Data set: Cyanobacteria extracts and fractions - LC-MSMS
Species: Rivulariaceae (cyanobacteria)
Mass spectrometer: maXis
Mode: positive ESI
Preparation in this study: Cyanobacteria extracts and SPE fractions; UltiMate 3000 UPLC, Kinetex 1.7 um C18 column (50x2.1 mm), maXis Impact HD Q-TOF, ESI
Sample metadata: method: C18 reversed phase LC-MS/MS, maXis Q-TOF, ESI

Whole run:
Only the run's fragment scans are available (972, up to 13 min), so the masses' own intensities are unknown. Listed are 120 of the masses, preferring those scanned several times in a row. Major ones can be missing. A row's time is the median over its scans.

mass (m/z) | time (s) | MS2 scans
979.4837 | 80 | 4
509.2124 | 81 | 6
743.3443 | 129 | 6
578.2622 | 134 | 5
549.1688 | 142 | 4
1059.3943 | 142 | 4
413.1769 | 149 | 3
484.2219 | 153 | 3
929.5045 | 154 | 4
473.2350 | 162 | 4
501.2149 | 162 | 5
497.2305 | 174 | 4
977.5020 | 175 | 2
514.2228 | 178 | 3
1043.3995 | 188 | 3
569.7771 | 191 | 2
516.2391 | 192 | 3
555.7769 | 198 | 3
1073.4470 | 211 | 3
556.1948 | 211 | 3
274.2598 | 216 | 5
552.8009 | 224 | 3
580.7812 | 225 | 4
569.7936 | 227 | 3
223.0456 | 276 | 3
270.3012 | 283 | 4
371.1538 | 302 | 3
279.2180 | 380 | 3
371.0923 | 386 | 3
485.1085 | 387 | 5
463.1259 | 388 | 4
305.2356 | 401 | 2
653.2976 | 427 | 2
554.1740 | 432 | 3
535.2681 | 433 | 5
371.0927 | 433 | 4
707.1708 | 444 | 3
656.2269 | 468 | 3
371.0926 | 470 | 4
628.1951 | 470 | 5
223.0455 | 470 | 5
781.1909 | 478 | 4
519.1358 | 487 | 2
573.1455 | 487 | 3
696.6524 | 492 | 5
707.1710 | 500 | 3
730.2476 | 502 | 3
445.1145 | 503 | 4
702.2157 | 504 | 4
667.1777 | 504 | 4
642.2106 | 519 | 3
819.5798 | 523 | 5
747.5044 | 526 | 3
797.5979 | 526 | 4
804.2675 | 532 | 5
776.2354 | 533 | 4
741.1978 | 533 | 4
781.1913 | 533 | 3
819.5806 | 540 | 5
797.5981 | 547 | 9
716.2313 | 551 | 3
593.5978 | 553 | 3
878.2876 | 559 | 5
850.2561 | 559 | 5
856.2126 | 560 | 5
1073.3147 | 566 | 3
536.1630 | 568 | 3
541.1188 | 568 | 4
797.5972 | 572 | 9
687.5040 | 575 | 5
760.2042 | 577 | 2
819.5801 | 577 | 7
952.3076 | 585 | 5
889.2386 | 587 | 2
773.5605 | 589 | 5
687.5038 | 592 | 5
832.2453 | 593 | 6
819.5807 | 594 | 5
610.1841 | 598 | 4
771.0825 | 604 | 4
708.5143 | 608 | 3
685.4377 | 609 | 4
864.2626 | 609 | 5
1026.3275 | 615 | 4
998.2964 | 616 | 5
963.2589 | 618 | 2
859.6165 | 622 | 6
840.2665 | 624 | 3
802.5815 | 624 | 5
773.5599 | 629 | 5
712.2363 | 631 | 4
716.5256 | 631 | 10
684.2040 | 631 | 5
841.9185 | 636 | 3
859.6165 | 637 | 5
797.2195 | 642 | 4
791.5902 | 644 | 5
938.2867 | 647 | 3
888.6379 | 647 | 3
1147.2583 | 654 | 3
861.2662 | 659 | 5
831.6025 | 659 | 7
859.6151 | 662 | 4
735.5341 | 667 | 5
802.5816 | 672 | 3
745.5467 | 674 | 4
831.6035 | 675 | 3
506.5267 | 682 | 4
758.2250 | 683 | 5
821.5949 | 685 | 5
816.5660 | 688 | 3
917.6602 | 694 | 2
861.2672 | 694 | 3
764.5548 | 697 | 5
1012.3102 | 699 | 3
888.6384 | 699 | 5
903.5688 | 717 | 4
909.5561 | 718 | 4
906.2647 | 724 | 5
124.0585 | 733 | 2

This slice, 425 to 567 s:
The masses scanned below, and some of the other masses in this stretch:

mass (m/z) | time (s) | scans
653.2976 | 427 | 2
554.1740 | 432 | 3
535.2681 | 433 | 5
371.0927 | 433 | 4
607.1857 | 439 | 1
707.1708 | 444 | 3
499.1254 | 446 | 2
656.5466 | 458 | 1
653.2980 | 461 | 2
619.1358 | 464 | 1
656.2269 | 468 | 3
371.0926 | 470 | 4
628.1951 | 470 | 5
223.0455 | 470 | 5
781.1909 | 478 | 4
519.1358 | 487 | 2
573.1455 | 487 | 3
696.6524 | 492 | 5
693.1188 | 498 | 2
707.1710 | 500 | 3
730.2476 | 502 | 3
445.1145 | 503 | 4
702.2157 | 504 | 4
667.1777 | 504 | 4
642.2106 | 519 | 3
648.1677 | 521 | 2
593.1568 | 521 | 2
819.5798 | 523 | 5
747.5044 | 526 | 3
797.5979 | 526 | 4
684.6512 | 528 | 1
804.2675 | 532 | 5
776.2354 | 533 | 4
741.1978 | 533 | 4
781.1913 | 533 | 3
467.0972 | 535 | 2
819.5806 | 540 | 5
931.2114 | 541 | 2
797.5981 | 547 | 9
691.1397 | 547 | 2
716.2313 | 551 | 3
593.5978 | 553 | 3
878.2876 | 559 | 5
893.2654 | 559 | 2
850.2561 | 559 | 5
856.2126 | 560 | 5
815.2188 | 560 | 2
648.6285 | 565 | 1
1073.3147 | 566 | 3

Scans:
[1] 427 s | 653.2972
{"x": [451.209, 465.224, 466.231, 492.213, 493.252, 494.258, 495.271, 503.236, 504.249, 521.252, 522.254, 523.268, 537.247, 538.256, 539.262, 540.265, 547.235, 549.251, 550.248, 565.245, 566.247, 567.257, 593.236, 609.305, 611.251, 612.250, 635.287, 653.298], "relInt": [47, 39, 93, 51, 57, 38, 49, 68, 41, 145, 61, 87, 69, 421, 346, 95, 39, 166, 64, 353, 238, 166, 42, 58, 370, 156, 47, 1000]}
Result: Ion C37H41N4O7+, likely [M+H]+ of C37H40N4O7; structure open. Estimated probability 0.83.
Assigned peaks:
466.231 C26H32N3O5+
494.258 C35H32N3+
537.247 C32H33N4O4+
547.235 C33H31N4O4+
549.251 C33H33N4O4+
565.245 C33H33N4O5+ (loss of C4H8O2)
567.257 C33H35N4O5+ (loss of C4H6O2)
593.236 C34H33N4O6+ (loss of C3H8O)
609.305 C36H41N4O5+ (loss of CO2)
611.251 C34H35N4O7+ (loss of C3H6)
635.287 C37H39N4O6+ (loss of H2O)
653.298 C37H41N4O7+ (precursor)

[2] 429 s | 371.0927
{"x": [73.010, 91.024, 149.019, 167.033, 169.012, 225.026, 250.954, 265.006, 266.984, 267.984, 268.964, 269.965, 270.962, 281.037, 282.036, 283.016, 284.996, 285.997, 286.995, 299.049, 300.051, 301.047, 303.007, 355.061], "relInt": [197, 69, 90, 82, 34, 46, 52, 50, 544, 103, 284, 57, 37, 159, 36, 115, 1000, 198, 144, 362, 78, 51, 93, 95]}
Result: Reads as iron adduct ion (FeC14H23N2O6+). This scan alone may not settle the call. Estimated probability 0.70.

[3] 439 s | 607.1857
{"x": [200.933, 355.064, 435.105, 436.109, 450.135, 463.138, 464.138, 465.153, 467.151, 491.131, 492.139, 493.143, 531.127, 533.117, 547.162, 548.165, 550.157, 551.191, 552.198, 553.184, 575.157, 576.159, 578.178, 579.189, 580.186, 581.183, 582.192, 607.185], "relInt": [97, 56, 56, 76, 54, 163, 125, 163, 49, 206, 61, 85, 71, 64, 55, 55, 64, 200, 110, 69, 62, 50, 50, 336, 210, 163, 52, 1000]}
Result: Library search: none. No formula scored well. Neutral losses: CH4O to 575.157, C2H4O2 to 547.162.

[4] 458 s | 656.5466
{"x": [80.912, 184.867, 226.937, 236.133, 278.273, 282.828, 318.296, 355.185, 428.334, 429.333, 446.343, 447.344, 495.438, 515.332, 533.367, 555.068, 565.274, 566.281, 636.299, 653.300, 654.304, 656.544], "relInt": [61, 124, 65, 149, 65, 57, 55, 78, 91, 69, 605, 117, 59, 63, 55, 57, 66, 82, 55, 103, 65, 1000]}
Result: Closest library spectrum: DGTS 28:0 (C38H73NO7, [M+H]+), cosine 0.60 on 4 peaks; too weak to name it. No formula scored well.

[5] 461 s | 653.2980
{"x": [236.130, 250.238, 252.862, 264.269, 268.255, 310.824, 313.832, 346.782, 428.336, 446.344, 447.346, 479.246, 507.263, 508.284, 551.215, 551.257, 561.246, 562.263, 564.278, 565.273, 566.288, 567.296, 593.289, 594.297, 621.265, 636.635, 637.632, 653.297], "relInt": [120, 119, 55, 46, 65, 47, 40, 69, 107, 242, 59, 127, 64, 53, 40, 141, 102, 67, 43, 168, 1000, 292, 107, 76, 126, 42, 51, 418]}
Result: Ion C37H41N4O7+, likely [M+H]+ of C37H40N4O7; structure open. Estimated probability 0.89. Class: Tetrapyrroles and derivatives. This scan alone may not settle the call.
Candidates for C37H40N4O7 [M+H]+, with the chance of each:
C=Cc1c(C)c2cc3nc(c4c5nc(cc6[nH]c(cc1[nH]2)c(C)c6CC)C(C)=C5C(=O)OC4(OC)C(=O)OC)C(CCC(=O)OC)C3C, p=0.12
C=Cc1c(C)c2cc3nc(c(C(=O)C(=O)OC)c4nc(cc5[nH]c(cc1[nH]2)c(C)c5CC)C(C)=C4C(=O)OC)C(CCC(=O)OC)C3C (in silico), p=0.04
other, p=0.84
Assigned peaks:
551.215 C33H31N2O6+
551.257 C34H35N2O5+
564.278 C36H38NO5+ (loss of CH3N3O2)
565.273 C35H37N2O5+ (loss of C2H4N2O2)
567.296 C34H39N4O4+ (loss of C3H2O3)
594.297 C36H40N3O5+ (loss of CHNO2)
621.265 C36H37N4O6+ (loss of CH4O)
653.297 C37H41N4O7+ (precursor)

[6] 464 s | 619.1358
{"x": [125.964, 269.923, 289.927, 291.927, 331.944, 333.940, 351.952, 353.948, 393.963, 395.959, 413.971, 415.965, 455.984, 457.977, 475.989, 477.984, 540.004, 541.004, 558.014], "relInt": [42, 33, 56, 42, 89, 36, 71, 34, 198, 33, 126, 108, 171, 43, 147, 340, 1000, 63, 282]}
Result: Reads as inorganic or metal-containing ion. Estimated probability 0.80.

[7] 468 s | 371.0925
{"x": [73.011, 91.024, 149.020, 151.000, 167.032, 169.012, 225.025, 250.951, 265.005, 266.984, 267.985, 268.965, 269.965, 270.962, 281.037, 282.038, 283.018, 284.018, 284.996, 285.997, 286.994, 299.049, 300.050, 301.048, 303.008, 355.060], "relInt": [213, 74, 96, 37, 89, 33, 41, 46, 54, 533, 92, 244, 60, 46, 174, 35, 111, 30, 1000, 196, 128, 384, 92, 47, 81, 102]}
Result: Reads as iron adduct ion (FeC14H23N2O6+). This scan alone may not settle the call. Estimated probability 0.73.

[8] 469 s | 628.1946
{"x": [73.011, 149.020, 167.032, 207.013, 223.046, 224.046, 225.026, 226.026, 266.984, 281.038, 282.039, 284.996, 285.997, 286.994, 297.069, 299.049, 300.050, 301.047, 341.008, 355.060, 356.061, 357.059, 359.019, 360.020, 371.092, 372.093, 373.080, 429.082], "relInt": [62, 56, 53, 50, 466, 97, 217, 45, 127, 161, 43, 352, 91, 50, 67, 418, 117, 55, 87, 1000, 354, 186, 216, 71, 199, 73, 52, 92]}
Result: Best ion formula, uncertain: C27H34NO16+. Another ion of the same compound would help confirm this. Estimated probability 0.57.
Assigned peaks:
167.032 C8H7O4+
207.013 C6H7O8+
223.046 C7H11O8+
357.059 C18H13O8+

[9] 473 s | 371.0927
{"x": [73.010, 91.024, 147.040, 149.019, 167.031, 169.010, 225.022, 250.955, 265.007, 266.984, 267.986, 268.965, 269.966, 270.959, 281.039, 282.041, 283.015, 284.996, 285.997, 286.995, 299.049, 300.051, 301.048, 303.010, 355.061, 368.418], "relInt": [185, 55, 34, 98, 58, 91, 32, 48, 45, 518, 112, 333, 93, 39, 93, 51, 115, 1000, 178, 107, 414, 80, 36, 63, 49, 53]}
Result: Reads as iron adduct ion (FeC14H23N2O6+). This scan alone may not settle the call. Estimated probability 0.69.

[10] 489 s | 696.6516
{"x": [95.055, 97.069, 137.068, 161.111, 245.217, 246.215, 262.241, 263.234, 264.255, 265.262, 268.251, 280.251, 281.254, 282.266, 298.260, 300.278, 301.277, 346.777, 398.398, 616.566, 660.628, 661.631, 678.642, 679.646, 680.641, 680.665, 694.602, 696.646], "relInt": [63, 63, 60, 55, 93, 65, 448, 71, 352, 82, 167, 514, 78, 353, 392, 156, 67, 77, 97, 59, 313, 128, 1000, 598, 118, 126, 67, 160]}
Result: Ion C43H86NO5+, likely [M+H]+ of C43H85NO5; structure open. Some main peaks are unassigned, so the spectrum may be mixed.

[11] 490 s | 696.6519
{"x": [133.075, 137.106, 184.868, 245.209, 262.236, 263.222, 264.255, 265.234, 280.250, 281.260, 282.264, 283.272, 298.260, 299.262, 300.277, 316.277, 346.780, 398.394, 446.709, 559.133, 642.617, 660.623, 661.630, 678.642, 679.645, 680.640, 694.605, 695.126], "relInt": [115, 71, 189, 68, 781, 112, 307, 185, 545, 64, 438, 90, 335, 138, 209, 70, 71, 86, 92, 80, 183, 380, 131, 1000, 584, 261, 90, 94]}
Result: Best ion formula, uncertain: C43H86NO5+. Estimated probability 0.83.
Assigned peaks:
245.209 C14H29O3+
262.236 C14H32NO3+
263.222 C14H31O4+
642.617 C43H80NO2+ (loss of 3 H2O)
660.623 C43H82NO3+ (loss of 2 H2O)
678.642 C43H84NO4+ (loss of H2O)

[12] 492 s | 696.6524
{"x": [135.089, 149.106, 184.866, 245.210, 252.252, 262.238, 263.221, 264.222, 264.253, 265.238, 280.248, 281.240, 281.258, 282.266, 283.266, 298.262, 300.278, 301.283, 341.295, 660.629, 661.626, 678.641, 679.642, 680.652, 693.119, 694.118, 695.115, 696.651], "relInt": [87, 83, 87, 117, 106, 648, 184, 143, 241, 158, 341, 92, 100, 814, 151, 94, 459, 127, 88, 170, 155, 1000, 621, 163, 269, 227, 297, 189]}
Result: Best ion formula, uncertain: C43H86NO5+.

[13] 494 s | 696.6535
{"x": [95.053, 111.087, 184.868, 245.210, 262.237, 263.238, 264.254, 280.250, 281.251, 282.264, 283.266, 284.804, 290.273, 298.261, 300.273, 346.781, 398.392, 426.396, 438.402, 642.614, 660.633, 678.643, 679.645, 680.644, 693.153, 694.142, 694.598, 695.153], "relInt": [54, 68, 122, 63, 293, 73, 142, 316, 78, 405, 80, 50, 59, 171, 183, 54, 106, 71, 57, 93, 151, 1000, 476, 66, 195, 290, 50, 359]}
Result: Ion C43H86NO5+, likely [M+H]+ of C43H85NO5; structure open. Some main peaks are unassigned, so the spectrum may be mixed.

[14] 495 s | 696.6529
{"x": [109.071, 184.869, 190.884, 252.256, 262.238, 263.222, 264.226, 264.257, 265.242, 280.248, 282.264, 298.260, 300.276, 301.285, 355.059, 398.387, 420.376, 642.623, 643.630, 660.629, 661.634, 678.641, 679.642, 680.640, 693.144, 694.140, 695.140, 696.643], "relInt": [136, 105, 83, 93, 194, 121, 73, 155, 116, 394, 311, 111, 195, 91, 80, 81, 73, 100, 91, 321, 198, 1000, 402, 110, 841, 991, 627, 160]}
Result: Best ion formula, uncertain: C43H86NO5+. Some main peaks are unassigned, so the spectrum may be mixed.

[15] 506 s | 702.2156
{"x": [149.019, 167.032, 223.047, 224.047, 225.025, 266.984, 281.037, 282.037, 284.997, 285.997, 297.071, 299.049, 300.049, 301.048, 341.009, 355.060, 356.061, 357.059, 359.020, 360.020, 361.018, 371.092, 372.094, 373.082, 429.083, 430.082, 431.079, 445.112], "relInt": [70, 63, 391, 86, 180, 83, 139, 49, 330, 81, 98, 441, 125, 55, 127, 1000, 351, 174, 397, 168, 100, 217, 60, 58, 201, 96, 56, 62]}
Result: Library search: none. Candidate ion formulas, none certain: C26H40NO21+, score 0.11.

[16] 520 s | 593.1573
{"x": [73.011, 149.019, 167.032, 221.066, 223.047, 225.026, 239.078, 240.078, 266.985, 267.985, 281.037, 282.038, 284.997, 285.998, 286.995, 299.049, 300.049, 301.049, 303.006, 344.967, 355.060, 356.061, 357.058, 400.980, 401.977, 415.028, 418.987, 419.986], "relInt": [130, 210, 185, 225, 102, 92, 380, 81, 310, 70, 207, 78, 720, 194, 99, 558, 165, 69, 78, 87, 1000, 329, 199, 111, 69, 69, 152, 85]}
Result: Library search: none. Candidate ion formulas, none certain: C31H26N2NaO9+, score 0.09.

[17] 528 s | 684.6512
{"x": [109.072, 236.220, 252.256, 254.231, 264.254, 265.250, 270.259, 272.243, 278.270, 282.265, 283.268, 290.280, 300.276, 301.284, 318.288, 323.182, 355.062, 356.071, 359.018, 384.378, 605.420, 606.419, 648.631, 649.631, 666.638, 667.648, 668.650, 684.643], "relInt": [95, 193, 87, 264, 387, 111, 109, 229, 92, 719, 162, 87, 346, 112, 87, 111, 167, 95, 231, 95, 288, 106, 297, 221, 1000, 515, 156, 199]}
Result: Ion C42H86NO5+, likely [M+H]+ of C42H85NO5; structure open.

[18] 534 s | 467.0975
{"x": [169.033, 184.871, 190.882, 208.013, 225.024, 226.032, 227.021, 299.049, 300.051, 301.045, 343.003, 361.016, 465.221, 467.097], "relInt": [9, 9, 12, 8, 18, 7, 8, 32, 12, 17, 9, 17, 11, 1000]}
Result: Reads as inorganic or metal-containing ion. This scan alone may not settle the call. Estimated probability 0.60.

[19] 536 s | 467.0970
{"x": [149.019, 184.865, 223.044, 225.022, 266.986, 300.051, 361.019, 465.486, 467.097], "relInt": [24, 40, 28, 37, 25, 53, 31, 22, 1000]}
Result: Reads as inorganic or metal-containing ion. This scan alone may not settle the call. Estimated probability 0.66.

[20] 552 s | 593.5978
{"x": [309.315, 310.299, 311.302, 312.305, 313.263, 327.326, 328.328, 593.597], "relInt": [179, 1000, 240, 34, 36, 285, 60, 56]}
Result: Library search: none. Candidate ion formulas, none certain: C38H77N2O2+, score 0.27.

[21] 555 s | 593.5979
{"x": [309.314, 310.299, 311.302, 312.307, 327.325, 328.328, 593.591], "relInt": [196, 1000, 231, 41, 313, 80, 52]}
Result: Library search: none. Candidate ion formulas, none certain: C38H77N2O2+, score 0.31.

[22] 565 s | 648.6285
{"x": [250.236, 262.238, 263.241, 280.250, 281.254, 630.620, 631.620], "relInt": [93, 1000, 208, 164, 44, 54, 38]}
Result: Ion C42H82NO3+, likely [M+H]+ of C42H81NO3; structure open. Estimated probability 0.79.
Assigned peaks:
262.238 C14H32NO3+
630.620 C42H80NO2+ (loss of H2O)

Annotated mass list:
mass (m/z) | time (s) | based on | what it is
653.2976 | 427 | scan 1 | probably C37H40N4O7 [M+H]+
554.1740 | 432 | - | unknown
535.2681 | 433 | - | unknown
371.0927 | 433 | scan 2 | probably an iron adduct ion
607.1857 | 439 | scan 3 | unknown
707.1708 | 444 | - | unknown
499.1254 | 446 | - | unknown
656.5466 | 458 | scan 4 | unknown
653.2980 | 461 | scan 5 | probably C37H40N4O7 [M+H]+
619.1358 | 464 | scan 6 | probably an inorganic or metal-containing ion
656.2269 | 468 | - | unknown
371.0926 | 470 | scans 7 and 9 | probably an iron adduct ion
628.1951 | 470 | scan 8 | tentatively C27H34NO16+
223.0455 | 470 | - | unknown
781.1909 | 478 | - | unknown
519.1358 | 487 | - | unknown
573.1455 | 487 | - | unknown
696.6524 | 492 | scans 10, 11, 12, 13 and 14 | probably C43H85NO5 [M+H]+ (the spectrum may be mixed)
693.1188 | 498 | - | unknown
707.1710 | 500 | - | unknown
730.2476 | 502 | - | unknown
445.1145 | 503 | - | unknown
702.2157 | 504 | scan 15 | unknown
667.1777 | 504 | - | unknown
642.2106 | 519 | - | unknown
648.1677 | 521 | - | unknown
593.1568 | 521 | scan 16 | unknown
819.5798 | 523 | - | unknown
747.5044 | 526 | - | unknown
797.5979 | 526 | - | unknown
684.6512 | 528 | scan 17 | probably C42H85NO5 [M+H]+
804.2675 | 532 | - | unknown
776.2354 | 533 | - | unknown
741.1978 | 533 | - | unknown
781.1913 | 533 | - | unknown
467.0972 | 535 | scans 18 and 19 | probably an inorganic or metal-containing ion
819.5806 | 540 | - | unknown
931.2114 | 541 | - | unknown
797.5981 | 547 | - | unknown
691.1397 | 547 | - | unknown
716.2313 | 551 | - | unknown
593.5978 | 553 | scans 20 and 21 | unknown
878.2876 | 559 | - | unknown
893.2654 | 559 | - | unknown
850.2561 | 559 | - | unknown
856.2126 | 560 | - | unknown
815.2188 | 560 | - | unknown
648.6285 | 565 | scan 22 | probably C42H81NO3 [M+H]+
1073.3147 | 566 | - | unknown